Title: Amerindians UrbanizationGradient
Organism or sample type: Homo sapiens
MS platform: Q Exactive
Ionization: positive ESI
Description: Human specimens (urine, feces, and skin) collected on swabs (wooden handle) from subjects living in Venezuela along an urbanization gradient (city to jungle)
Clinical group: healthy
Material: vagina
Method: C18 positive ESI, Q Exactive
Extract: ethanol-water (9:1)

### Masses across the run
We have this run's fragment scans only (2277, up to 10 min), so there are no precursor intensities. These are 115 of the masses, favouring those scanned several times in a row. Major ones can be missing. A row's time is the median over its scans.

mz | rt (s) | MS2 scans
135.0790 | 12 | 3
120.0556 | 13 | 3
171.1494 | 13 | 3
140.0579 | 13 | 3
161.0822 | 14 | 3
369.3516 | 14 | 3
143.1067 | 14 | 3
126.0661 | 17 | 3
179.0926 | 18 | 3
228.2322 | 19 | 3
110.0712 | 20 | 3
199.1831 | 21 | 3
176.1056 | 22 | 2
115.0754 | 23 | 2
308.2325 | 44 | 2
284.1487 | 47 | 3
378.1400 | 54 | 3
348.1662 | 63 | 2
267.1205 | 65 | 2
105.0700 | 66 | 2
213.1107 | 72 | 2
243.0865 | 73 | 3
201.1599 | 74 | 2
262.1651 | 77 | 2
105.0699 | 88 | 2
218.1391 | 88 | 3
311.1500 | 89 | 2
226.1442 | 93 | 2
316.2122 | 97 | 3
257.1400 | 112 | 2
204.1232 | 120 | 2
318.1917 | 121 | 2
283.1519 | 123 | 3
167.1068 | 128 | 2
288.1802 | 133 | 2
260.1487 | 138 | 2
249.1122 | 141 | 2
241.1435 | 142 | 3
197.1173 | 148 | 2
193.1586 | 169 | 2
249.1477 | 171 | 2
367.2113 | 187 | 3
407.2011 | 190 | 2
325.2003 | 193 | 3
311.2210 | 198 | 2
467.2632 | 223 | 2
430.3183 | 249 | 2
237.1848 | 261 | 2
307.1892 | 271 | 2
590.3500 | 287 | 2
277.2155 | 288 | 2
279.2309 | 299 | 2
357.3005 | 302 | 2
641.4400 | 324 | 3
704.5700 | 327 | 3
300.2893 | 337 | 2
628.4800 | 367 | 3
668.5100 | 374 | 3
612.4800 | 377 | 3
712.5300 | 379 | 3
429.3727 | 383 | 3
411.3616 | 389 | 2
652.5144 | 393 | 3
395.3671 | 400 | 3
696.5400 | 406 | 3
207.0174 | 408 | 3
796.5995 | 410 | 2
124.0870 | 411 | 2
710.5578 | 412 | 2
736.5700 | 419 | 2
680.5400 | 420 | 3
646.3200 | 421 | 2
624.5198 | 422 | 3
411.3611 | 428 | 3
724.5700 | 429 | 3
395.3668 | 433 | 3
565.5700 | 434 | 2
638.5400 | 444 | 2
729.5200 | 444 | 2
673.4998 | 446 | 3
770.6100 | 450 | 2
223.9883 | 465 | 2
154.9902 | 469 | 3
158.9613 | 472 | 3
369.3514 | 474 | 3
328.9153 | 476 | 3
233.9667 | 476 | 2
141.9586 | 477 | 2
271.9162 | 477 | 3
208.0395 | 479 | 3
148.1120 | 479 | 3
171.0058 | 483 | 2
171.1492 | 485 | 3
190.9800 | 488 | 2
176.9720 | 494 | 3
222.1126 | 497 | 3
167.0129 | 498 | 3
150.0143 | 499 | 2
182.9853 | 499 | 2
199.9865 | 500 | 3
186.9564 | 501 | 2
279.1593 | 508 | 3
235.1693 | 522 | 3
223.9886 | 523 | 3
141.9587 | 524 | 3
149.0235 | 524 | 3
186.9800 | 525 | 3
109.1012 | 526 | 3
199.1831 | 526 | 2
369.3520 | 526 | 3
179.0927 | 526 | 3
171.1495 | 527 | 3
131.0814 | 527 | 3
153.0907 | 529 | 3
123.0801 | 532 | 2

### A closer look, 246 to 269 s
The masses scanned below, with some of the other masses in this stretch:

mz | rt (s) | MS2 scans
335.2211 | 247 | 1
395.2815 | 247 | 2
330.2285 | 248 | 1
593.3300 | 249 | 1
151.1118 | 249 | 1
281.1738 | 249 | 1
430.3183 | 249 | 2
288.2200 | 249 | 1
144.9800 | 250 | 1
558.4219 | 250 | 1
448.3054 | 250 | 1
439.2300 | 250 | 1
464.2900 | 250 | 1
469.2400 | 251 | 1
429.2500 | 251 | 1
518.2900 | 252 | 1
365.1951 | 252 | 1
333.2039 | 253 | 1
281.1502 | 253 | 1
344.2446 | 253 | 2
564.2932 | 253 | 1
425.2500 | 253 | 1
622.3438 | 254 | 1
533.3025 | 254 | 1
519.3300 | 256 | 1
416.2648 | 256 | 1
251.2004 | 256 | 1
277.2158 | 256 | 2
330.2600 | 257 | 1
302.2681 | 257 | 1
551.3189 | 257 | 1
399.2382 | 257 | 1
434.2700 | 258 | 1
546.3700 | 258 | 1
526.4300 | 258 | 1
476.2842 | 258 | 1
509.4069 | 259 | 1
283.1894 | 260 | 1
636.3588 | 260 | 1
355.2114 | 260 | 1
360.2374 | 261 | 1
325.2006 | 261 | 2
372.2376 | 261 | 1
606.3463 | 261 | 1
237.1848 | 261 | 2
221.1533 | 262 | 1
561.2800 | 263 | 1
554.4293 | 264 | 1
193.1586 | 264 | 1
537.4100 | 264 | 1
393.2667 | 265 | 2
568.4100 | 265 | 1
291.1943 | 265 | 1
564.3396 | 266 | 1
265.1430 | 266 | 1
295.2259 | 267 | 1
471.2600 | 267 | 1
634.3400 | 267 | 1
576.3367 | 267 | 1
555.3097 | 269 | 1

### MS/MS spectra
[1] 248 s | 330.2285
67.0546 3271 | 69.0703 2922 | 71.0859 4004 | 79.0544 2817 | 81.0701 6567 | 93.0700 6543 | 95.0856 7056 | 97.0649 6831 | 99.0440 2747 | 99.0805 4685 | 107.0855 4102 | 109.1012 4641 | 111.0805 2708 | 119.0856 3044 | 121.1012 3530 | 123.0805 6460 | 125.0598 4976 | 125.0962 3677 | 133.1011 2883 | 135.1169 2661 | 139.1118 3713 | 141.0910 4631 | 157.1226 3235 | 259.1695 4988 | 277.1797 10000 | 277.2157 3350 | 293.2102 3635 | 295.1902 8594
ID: Tentative composition C17H32NO5+. Another ion of the same compound would help confirm this. (p = 0.62).
Peak formulas, by exact mass:
- 67.0546: C5H7+
- 69.0703: C5H9+
- 71.0859: C5H11+
- 79.0544: C6H7+
- 81.0701: C6H9+
- 93.0700: C7H9+
- 95.0856: C7H11+
- 97.0649: C6H9O+
- 99.0440: C5H7O2+
- 99.0805: C6H11O+
- 107.0855: C8H11+
- 109.1012: C8H13+
- 111.0805: C7H11O+
- 119.0856: C9H11+
- 125.0598: C7H9O2+
- 135.1169: C10H15+
- 139.1118: C9H15O+
- 141.0910: C8H13O2+
- 157.1226: C9H17O2+
- 259.1695: C17H23O2+
- 277.1797: C17H25O3+ (2 H2O + NH3 lost)
- 295.1902: C17H27O4+ (H2O + NH3 lost)

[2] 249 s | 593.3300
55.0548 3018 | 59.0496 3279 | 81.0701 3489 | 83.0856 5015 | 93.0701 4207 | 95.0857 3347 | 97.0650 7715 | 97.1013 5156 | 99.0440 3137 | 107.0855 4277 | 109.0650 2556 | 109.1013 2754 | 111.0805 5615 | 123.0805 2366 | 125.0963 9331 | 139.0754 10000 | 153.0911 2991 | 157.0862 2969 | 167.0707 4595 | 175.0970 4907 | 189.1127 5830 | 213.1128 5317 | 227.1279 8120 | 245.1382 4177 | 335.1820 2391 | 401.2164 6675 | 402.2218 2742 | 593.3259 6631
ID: Fragments with one fitting formula: 157.0862 C8H13O3+, 109.1013 C8H13+, 107.0855 C8H11+, 97.1013 C7H13+, 97.0650 C6H9O+, 95.0857 C7H11+, 93.0701 C7H9+, 83.0856 C6H11+, 81.0701 C6H9+, 59.0496 C3H7O+, 55.0548 C4H7+. Ranked ion formulas (unconfirmed): C32H49O10+, score 0.25.

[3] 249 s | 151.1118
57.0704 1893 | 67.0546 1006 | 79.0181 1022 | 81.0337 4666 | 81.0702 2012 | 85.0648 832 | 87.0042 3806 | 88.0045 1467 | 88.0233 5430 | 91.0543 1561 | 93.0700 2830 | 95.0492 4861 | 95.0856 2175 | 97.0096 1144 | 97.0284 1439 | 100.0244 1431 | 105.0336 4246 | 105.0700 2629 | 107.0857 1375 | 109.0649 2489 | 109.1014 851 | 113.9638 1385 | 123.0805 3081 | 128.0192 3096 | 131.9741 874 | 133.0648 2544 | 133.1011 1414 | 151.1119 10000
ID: Ion formula C10H15O+; adduct and structure open. (p = 1.00).
Peak formulas, by exact mass:
- 57.0704: C4H9+ (C6H6O lost)
- 67.0546: C5H7+ (C5H8O lost)
- 79.0181: C5H3O+ (C5H12 lost)
- 81.0337: C5H5O+ (C5H10 lost)
- 81.0702: C6H9+ (C4H6O lost)
- 85.0648: C5H9O+ (C5H6 lost)
- 91.0543: C7H7+ (C3H8O lost)
- 93.0700: C7H9+ (C3H6O lost)
- 95.0492: C6H7O+ (C4H8 lost)
- 95.0856: C7H11+ (C3H4O lost)
- 105.0700: C8H9+ (C2H6O lost)
- 107.0857: C8H11+ (C2H4O lost)
- 109.0649: C7H9O+ (C3H6 lost)
- 109.1014: C8H13+ (C2H2O lost)
- 151.1119: C10H15O+ (precursor)

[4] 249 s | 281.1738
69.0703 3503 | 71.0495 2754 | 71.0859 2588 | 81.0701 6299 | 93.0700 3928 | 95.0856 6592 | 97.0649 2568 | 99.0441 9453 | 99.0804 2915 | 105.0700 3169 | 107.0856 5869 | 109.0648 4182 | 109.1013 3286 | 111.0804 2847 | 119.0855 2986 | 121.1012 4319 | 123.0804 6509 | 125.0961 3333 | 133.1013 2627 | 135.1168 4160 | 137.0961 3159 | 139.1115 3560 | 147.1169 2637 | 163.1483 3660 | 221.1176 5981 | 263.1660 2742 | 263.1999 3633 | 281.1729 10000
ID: Precursor loses C6H10O4 to 135.1168. Ranked ion formulas (unconfirmed): C16H25O4+, score 0.89. If right, neutral C16H24O4, [M+H]+. Assuming C16H25O4+: assigned ions: 221.1176 C13H17O3+, 163.1483 C12H19+, 147.1169 C11H15+, 139.1115 C9H15O+, 137.0961 C9H13O+, 135.1168 C10H15+, 119.0855 C9H11+, 111.0804 C7H11O+, 109.1013 C8H13+, 109.0648 C7H9O+, 107.0856 C8H11+, 105.0700 C8H9+, 99.0804 C6H11O+, 99.0441 C5H7O2+, 97.0649 C6H9O+, 95.0856 C7H11+, 93.0700 C7H9+, 81.0701 C6H9+, 71.0859 C5H11+, 71.0495 C4H7O+, 69.0703 C5H9+. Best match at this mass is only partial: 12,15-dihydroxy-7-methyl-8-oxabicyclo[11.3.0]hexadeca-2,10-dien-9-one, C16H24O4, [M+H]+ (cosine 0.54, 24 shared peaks).

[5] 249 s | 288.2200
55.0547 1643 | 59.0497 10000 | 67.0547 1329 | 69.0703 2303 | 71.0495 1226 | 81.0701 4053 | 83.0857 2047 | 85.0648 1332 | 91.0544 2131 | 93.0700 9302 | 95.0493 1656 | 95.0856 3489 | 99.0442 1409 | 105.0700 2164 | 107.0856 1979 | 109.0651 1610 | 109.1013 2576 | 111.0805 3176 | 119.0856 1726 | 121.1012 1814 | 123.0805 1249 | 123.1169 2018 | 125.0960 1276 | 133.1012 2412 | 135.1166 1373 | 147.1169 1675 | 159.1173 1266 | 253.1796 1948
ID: Fragments with one fitting formula: 123.1169 C9H15+, 109.1013 C8H13+, 95.0856 C7H11+, 83.0857 C6H11+, 81.0701 C6H9+, 71.0495 C4H7O+, 69.0703 C5H9+, 67.0547 C5H7+, 59.0497 C3H7O+, 55.0547 C4H7+.

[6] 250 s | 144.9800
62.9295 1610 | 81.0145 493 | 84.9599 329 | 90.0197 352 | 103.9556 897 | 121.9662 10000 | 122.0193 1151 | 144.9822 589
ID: Reads as inorganic or metal-containing ion. (p = 0.80)

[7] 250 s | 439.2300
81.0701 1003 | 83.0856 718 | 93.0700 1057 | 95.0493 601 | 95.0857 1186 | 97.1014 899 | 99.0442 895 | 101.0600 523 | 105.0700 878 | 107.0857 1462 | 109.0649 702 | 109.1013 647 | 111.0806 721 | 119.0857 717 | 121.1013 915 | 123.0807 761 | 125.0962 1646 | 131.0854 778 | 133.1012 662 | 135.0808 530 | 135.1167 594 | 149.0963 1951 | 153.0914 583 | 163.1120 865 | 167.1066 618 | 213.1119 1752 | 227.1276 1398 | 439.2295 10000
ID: C21H36NaO8+; most likely C21H36O8 as [M+Na]+. No structure assigned. This scan alone may not settle the call. (p = 0.80).
Peak formulas, by exact mass:
- 81.0701: C6H9+
- 83.0856: C6H11+
- 93.0700: C7H9+
- 95.0493: C6H7O+
- 95.0857: C7H11+
- 97.1014: C7H13+
- 99.0442: C5H7O2+
- 101.0600: C5H9O2+
- 105.0700: C8H9+
- 107.0857: C8H11+
- 109.0649: C7H9O+
- 109.1013: C8H13+
- 111.0806: C7H11O+
- 119.0857: C9H11+
- 131.0854: C10H11+
- 135.0808: C9H11O+
- 135.1167: C10H15+
- 149.0963: C10H13O+
- 153.0914: C9H13O2+
- 163.1120: C11H15O+
- 167.1066: C10H15O2+
- 213.1119: C11H17O4+
- 227.1276: C12H19O4+
- 439.2295: C21H36NaO8+ (precursor)

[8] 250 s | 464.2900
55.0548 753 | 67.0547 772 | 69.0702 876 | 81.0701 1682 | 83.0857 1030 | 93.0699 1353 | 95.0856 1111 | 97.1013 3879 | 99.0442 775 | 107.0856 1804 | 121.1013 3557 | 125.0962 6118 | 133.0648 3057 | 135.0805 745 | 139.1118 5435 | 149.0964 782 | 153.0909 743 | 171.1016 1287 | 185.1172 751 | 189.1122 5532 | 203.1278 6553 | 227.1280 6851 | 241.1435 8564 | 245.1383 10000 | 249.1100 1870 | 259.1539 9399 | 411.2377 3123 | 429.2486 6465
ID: Fragments with one fitting formula: 149.0964 C10H13O+, 107.0856 C8H11+, 97.1013 C7H13+, 95.0856 C7H11+, 93.0699 C7H9+, 83.0857 C6H11+, 81.0701 C6H9+, 69.0702 C5H9+, 67.0547 C5H7+, 55.0548 C4H7+.

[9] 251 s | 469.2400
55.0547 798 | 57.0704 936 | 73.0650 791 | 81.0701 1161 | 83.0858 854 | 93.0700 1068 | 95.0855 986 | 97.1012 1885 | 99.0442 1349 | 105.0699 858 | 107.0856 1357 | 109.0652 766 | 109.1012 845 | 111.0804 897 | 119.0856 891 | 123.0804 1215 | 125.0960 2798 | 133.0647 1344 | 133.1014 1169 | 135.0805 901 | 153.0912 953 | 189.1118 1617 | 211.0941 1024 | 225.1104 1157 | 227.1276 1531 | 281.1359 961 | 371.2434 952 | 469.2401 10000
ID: C22H38NaO9+; most likely C22H38O9 as [M+Na]+. No structure assigned. This scan alone may not settle the call. (p = 0.85).
Peak formulas, by exact mass:
- 55.0547: C4H7+
- 57.0704: C4H9+
- 73.0650: C4H9O+
- 81.0701: C6H9+
- 83.0858: C6H11+
- 93.0700: C7H9+
- 95.0855: C7H11+
- 97.1012: C7H13+
- 99.0442: C5H7O2+
- 105.0699: C8H9+
- 107.0856: C8H11+
- 109.0652: C7H9O+
- 109.1012: C8H13+
- 111.0804: C7H11O+
- 119.0856: C9H11+
- 133.0647: C9H9O+
- 135.0805: C9H11O+
- 153.0912: C9H13O2+
- 189.1118: C9H17O4+
- 211.0941: C9H16NaO4+
- 225.1104: C10H18NaO4+
- 227.1276: C12H19O4+
- 281.1359: C13H22NaO5+
- 371.2434: C20H35O6+ (C2H3NaO3 lost)
- 469.2401: C22H38NaO9+ (precursor)

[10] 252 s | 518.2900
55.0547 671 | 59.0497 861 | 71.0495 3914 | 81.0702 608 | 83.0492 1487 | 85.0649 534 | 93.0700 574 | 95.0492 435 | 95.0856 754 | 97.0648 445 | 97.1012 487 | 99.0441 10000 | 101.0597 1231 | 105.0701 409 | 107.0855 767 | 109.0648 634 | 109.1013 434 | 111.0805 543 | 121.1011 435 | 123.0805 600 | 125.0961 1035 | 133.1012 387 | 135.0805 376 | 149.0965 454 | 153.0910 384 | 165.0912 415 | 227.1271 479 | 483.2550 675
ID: Ranked ion formulas (unconfirmed): C32H40NO5+, score 0.61. Assuming C32H40NO5+: fragment formulas: 483.2550 C32H35O4+, 227.1271 C12H19O4+, 165.0912 C10H13O2+, 149.0965 C10H13O+, 111.0805 C7H11O+, 109.1013 C8H13+, 109.0648 C7H9O+, 107.0855 C8H11+, 105.0701 C8H9+, 101.0597 C5H9O2+, 99.0441 C5H7O2+, 97.1012 C7H13+, 97.0648 C6H9O+, 95.0856 C7H11+, 95.0492 C6H7O+, 93.0700 C7H9+, 85.0649 C5H9O+, 83.0492 C5H7O+, 81.0702 C6H9+, 71.0495 C4H7O+, 59.0497 C3H7O+, 55.0547 C4H7+.

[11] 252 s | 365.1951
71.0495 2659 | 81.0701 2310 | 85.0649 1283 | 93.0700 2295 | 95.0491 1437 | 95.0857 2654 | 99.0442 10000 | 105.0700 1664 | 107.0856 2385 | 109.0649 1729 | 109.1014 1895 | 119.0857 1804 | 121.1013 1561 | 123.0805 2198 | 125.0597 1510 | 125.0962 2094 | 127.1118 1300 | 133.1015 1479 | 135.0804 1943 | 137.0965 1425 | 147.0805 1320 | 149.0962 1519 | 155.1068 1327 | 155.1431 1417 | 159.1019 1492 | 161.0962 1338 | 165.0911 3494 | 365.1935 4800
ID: Ranked ion formulas (unconfirmed): C20H29O6+, score 0.75. If right, neutral C20H28O6, [M+H]+. Assuming C20H29O6+: fragments: 165.0911 C10H13O2+, 161.0962 C11H13O+, 159.1019 C8H15O3+, 155.1431 C10H19O+, 155.1068 C9H15O2+, 149.0962 C10H13O+, 147.0805 C10H11O+, 137.0965 C9H13O+, 135.0804 C9H11O+, 127.1118 C8H15O+, 125.0597 C7H9O2+, 119.0857 C9H11+, 109.1014 C8H13+, 109.0649 C7H9O+, 107.0856 C8H11+, 105.0700 C8H9+, 99.0442 C5H7O2+, 95.0857 C7H11+, 95.0491 C6H7O+, 93.0700 C7H9+, 85.0649 C5H9O+, 81.0701 C6H9+, 71.0495 C4H7O+.

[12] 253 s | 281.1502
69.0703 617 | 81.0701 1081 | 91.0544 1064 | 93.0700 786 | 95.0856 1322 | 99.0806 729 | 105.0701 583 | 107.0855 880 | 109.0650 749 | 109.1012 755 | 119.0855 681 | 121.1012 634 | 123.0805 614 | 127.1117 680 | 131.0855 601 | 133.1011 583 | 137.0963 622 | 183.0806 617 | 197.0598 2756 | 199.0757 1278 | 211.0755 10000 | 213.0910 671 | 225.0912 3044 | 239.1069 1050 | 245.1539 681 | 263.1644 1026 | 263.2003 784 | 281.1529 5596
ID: Fragments with one fitting formula: 137.0963 C9H13O+, 131.0855 C10H11+, 119.0855 C9H11+, 109.1012 C8H13+, 107.0855 C8H11+, 105.0701 C8H9+, 99.0806 C6H11O+, 95.0856 C7H11+, 93.0700 C7H9+, 91.0544 C7H7+, 81.0701 C6H9+, 69.0703 C5H9+.

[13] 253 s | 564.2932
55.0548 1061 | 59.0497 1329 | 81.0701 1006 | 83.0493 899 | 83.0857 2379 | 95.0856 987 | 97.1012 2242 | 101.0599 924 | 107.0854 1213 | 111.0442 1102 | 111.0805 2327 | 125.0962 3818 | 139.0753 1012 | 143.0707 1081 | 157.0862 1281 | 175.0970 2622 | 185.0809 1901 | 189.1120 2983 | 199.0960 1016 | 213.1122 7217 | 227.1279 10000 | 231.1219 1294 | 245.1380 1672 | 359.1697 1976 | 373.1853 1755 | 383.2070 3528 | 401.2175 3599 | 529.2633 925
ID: Fragments with one fitting formula: 157.0862 C8H13O3+, 143.0707 C7H11O3+, 107.0854 C8H11+, 97.1012 C7H13+, 95.0856 C7H11+, 83.0857 C6H11+, 83.0493 C5H7O+, 81.0701 C6H9+, 59.0497 C3H7O+, 55.0548 C4H7+. Ranked ion formulas (unconfirmed): C26H47NO10P+, score 0.25.

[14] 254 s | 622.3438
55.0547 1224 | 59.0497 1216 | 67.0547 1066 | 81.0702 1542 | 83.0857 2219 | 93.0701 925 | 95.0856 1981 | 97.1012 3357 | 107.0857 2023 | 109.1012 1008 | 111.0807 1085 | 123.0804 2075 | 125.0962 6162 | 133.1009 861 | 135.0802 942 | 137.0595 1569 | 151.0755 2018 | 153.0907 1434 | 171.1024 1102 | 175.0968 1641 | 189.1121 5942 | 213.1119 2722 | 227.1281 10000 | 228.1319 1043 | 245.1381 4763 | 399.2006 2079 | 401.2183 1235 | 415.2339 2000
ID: Fragments with one fitting formula: 171.1024 C9H15O3+, 111.0807 C7H11O+, 109.1012 C8H13+, 107.0857 C8H11+, 97.1012 C7H13+, 95.0856 C7H11+, 93.0701 C7H9+, 83.0857 C6H11+, 81.0702 C6H9+, 67.0547 C5H7+, 59.0497 C3H7O+, 55.0547 C4H7+. Ranked ion formulas (unconfirmed): C29H52NO13+, score 0.45.

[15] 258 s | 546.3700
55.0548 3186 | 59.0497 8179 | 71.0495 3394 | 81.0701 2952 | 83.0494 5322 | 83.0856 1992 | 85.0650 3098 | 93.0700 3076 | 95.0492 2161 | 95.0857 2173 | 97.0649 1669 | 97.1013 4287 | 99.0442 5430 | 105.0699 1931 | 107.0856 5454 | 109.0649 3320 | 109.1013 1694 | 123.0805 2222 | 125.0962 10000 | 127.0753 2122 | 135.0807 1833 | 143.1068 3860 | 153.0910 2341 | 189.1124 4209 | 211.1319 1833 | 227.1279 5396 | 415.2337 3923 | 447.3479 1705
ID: Ranked ion formulas (unconfirmed): C32H53NO4P+, score 0.72. Assuming C32H53NO4P+: fragment formulas: 135.0807 C9H11O+, 109.1013 C8H13+, 109.0649 C7H9O+, 107.0856 C8H11+, 105.0699 C8H9+, 97.1013 C7H13+, 97.0649 C6H9O+, 95.0857 C7H11+, 95.0492 C6H7O+, 93.0700 C7H9+, 85.0650 C5H9O+, 83.0856 C6H11+, 83.0494 C5H7O+, 81.0701 C6H9+, 71.0495 C4H7O+, 59.0497 C3H7O+, 55.0548 C4H7+.

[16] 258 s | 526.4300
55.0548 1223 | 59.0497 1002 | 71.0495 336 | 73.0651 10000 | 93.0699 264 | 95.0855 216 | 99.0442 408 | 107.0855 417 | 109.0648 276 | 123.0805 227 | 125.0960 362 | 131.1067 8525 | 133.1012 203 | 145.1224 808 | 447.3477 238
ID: Fragments with one fitting formula: 73.0651 C4H9O+, 59.0497 C3H7O+, 55.0548 C4H7+. Ranked ion formulas (unconfirmed): C31H60NO3S+, score 0.11.

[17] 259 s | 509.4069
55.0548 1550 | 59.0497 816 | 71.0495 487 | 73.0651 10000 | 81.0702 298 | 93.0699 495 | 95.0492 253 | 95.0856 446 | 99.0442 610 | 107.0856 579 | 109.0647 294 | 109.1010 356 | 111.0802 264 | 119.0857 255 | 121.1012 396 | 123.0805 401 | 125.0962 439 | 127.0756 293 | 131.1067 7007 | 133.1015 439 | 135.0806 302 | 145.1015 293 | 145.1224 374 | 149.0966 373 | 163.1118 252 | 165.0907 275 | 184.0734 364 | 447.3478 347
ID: Fragments with one fitting formula: 107.0856 C8H11+, 73.0651 C4H9O+, 59.0497 C3H7O+, 55.0548 C4H7+. Ranked ion formulas (unconfirmed): C28H53N4O4+, score 0.15.

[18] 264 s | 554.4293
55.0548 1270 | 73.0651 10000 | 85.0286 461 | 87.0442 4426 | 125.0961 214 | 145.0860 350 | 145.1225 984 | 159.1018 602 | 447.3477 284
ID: Fragments with one fitting formula: 159.1018 C8H15O3+, 87.0442 C4H7O2+, 73.0651 C4H9O+, 55.0548 C4H7+.

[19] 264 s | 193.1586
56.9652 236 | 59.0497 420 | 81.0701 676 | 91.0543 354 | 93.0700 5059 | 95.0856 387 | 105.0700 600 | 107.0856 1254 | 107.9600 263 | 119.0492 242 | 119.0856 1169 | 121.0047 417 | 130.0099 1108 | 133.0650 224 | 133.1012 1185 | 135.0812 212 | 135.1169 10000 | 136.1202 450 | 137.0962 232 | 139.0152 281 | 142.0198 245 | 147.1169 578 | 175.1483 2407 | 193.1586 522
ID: C13H21O+; most likely C13H20O as [M+H]+. No structure assigned. (p = 0.77).
Peak formulas, by exact mass:
- 59.0497: C3H7O+
- 81.0701: C6H9+
- 93.0700: C7H9+
- 105.0700: C8H9+ (C5H12O lost)
- 107.0856: C8H11+ (C5H10O lost)
- 119.0856: C9H11+ (C4H10O lost)
- 135.1169: C10H15+ (C3H6O lost)
- 147.1169: C11H15+ (C2H6O lost)
- 175.1483: C13H19+ (H2O lost)
- 193.1586: C13H21O+ (precursor)
Ranked candidates for C13H20O [M+H]+:
- 0.09 Ionone, CC(=O)C=CC1C(C)=CCCC1(C)C
- 0.05 1-(3-methyl-6-prop-1-en-2-ylcyclohex-2-en-1-yl)propan-2-one, C=C(C)C1CCC(C)=CC1CC(C)=O
- 0.04 pseudoionone, CC(=O)C=CC=C(C)CCC=C(C)C
- 0.82 none of these

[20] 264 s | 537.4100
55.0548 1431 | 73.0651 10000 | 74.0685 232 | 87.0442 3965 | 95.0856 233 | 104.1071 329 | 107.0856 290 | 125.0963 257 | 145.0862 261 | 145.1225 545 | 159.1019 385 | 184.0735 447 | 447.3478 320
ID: Fragments with one fitting formula: 145.1225 C8H17O2+, 87.0442 C4H7O2+, 73.0651 C4H9O+, 55.0548 C4H7+.

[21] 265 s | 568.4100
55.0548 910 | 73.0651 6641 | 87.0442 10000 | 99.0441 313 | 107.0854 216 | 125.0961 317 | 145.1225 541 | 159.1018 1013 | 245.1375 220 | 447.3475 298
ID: Fragments with one fitting formula: 159.1018 C8H15O3+, 87.0442 C4H7O2+, 73.0651 C4H9O+, 55.0548 C4H7+. Ranked ion formulas (unconfirmed): C34H54N3O4+, score 0.11.

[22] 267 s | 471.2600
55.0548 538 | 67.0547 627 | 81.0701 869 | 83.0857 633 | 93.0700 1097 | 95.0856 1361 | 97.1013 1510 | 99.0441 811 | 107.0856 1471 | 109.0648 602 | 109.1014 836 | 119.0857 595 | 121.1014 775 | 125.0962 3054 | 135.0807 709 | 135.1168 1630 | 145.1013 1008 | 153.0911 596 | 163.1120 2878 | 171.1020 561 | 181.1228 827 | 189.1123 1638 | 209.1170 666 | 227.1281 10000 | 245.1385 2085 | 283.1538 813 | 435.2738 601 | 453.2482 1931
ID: C24H39O9+; most likely C24H38O9 as [M+H]+. No structure assigned. (p = 0.83).
Peak formulas, by exact mass:
- 55.0548: C4H7+
- 67.0547: C5H7+
- 81.0701: C6H9+
- 83.0857: C6H11+
- 93.0700: C7H9+
- 95.0856: C7H11+
- 97.1013: C7H13+
- 99.0441: C5H7O2+
- 107.0856: C8H11+
- 109.0648: C7H9O+
- 109.1014: C8H13+
- 119.0857: C9H11+
- 135.0807: C9H11O+
- 135.1168: C10H15+
- 145.1013: C11H13+
- 153.0911: C9H13O2+
- 163.1120: C11H15O+
- 171.1020: C9H15O3+
- 181.1228: C11H17O2+
- 189.1123: C9H17O4+
- 209.1170: C12H17O3+
- 227.1281: C12H19O4+
- 245.1385: C12H21O5+
- 283.1538: C15H23O5+
- 453.2482: C24H37O8+ (H2O lost)

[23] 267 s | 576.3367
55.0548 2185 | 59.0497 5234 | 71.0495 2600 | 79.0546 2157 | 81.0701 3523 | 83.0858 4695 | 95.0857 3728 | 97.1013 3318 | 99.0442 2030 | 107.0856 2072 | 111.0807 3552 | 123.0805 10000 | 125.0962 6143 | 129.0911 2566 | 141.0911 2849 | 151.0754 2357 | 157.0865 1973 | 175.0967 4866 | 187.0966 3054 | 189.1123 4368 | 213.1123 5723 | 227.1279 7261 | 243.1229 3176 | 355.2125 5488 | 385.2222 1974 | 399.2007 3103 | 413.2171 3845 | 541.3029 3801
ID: Tentative composition C28H50NO11+. (p = 0.56).
Peak formulas, by exact mass:
- 55.0548: C4H7+
- 59.0497: C3H7O+
- 71.0495: C4H7O+
- 79.0546: C6H7+
- 81.0701: C6H9+
- 83.0858: C6H11+
- 95.0857: C7H11+
- 97.1013: C7H13+
- 99.0442: C5H7O2+
- 107.0856: C8H11+
- 111.0807: C7H11O+
- 129.0911: C7H13O2+
- 141.0911: C8H13O2+
- 151.0754: C9H11O2+
- 157.0865: C8H13O3+
- 175.0967: C8H15O4+
- 187.0966: C9H15O4+
- 189.1123: C9H17O4+
- 213.1123: C11H17O4+
- 227.1279: C12H19O4+
- 243.1229: C12H19O5+
- 355.2125: C19H31O6+
- 385.2222: C20H33O7+
- 399.2007: C20H31O8+
- 413.2171: C21H33O8+
- 541.3029: C28H45O10+ (H2O + NH3 lost)

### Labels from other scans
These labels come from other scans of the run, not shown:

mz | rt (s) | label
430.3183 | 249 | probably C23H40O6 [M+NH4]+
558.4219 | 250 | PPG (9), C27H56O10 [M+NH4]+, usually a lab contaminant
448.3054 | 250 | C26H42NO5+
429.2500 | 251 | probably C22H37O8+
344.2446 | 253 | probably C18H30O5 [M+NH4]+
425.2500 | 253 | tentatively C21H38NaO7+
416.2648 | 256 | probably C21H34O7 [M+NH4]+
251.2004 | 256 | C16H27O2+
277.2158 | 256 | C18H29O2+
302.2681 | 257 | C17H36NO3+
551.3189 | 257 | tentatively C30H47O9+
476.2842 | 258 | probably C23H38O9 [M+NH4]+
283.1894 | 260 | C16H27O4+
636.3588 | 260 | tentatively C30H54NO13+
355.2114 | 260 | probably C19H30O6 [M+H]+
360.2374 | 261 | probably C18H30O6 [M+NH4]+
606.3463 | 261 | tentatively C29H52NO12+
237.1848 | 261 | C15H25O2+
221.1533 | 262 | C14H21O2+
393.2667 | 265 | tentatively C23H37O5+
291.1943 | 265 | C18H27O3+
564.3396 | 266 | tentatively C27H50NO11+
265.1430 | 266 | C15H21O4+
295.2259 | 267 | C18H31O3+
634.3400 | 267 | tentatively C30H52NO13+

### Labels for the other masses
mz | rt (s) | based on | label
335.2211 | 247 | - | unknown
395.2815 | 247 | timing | probably [M+H-H2O]+ of the molecule that gives 430.3183 (C23H40O6)
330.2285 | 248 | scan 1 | tentatively C17H32NO5+
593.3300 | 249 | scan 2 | unknown
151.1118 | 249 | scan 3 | C10H15O+
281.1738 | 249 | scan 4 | unknown
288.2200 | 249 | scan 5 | unknown
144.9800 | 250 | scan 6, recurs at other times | probably an inorganic or metal-containing ion (perhaps background, or a peak's tail)
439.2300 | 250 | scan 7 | probably C21H36O8 [M+Na]+
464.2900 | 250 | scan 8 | unknown
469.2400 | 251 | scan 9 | probably C22H38O9 [M+Na]+
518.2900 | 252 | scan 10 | unknown
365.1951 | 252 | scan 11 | unknown
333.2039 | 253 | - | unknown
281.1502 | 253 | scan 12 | unknown
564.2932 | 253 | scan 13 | unknown
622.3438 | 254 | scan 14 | unknown
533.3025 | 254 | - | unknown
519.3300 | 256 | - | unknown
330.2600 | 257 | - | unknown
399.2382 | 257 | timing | probably [M+H]+ of the molecule that gives 416.2648 (C21H34O7)
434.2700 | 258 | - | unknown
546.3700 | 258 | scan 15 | unknown
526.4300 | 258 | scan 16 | unknown
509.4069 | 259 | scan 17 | unknown
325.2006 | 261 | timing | probably [M+H-H2O]+ of the molecule that gives 360.2374 (C18H30O6)
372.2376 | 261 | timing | probably [M+NH4]+ of the molecule that gives 355.2114 (C19H30O6)
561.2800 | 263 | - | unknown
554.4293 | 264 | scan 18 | unknown
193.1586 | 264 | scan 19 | probably C13H20O [M+H]+
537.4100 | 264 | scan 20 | unknown
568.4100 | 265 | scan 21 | unknown
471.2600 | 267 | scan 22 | probably C24H38O9 [M+H]+
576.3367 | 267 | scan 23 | tentatively C28H50NO11+
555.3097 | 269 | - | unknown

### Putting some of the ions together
- At 249 s, 2 masses probably come from one molecule, C23H40O6: 430.3183 [M+NH4]+ and 395.2815 [M+H-H2O]+.
- At 256 s, 2 masses probably come from one molecule, C21H34O7: 416.2648 [M+NH4]+ and 399.2382 [M+H]+.
- At 260 s, 2 masses probably come from one molecule, C19H30O6: 355.2114 [M+H]+ and 372.2376 [M+NH4]+.
- At 261 s, 2 masses probably come from one molecule, C18H30O6: 360.2374 [M+NH4]+ and 325.2006 [M+H-H2O]+.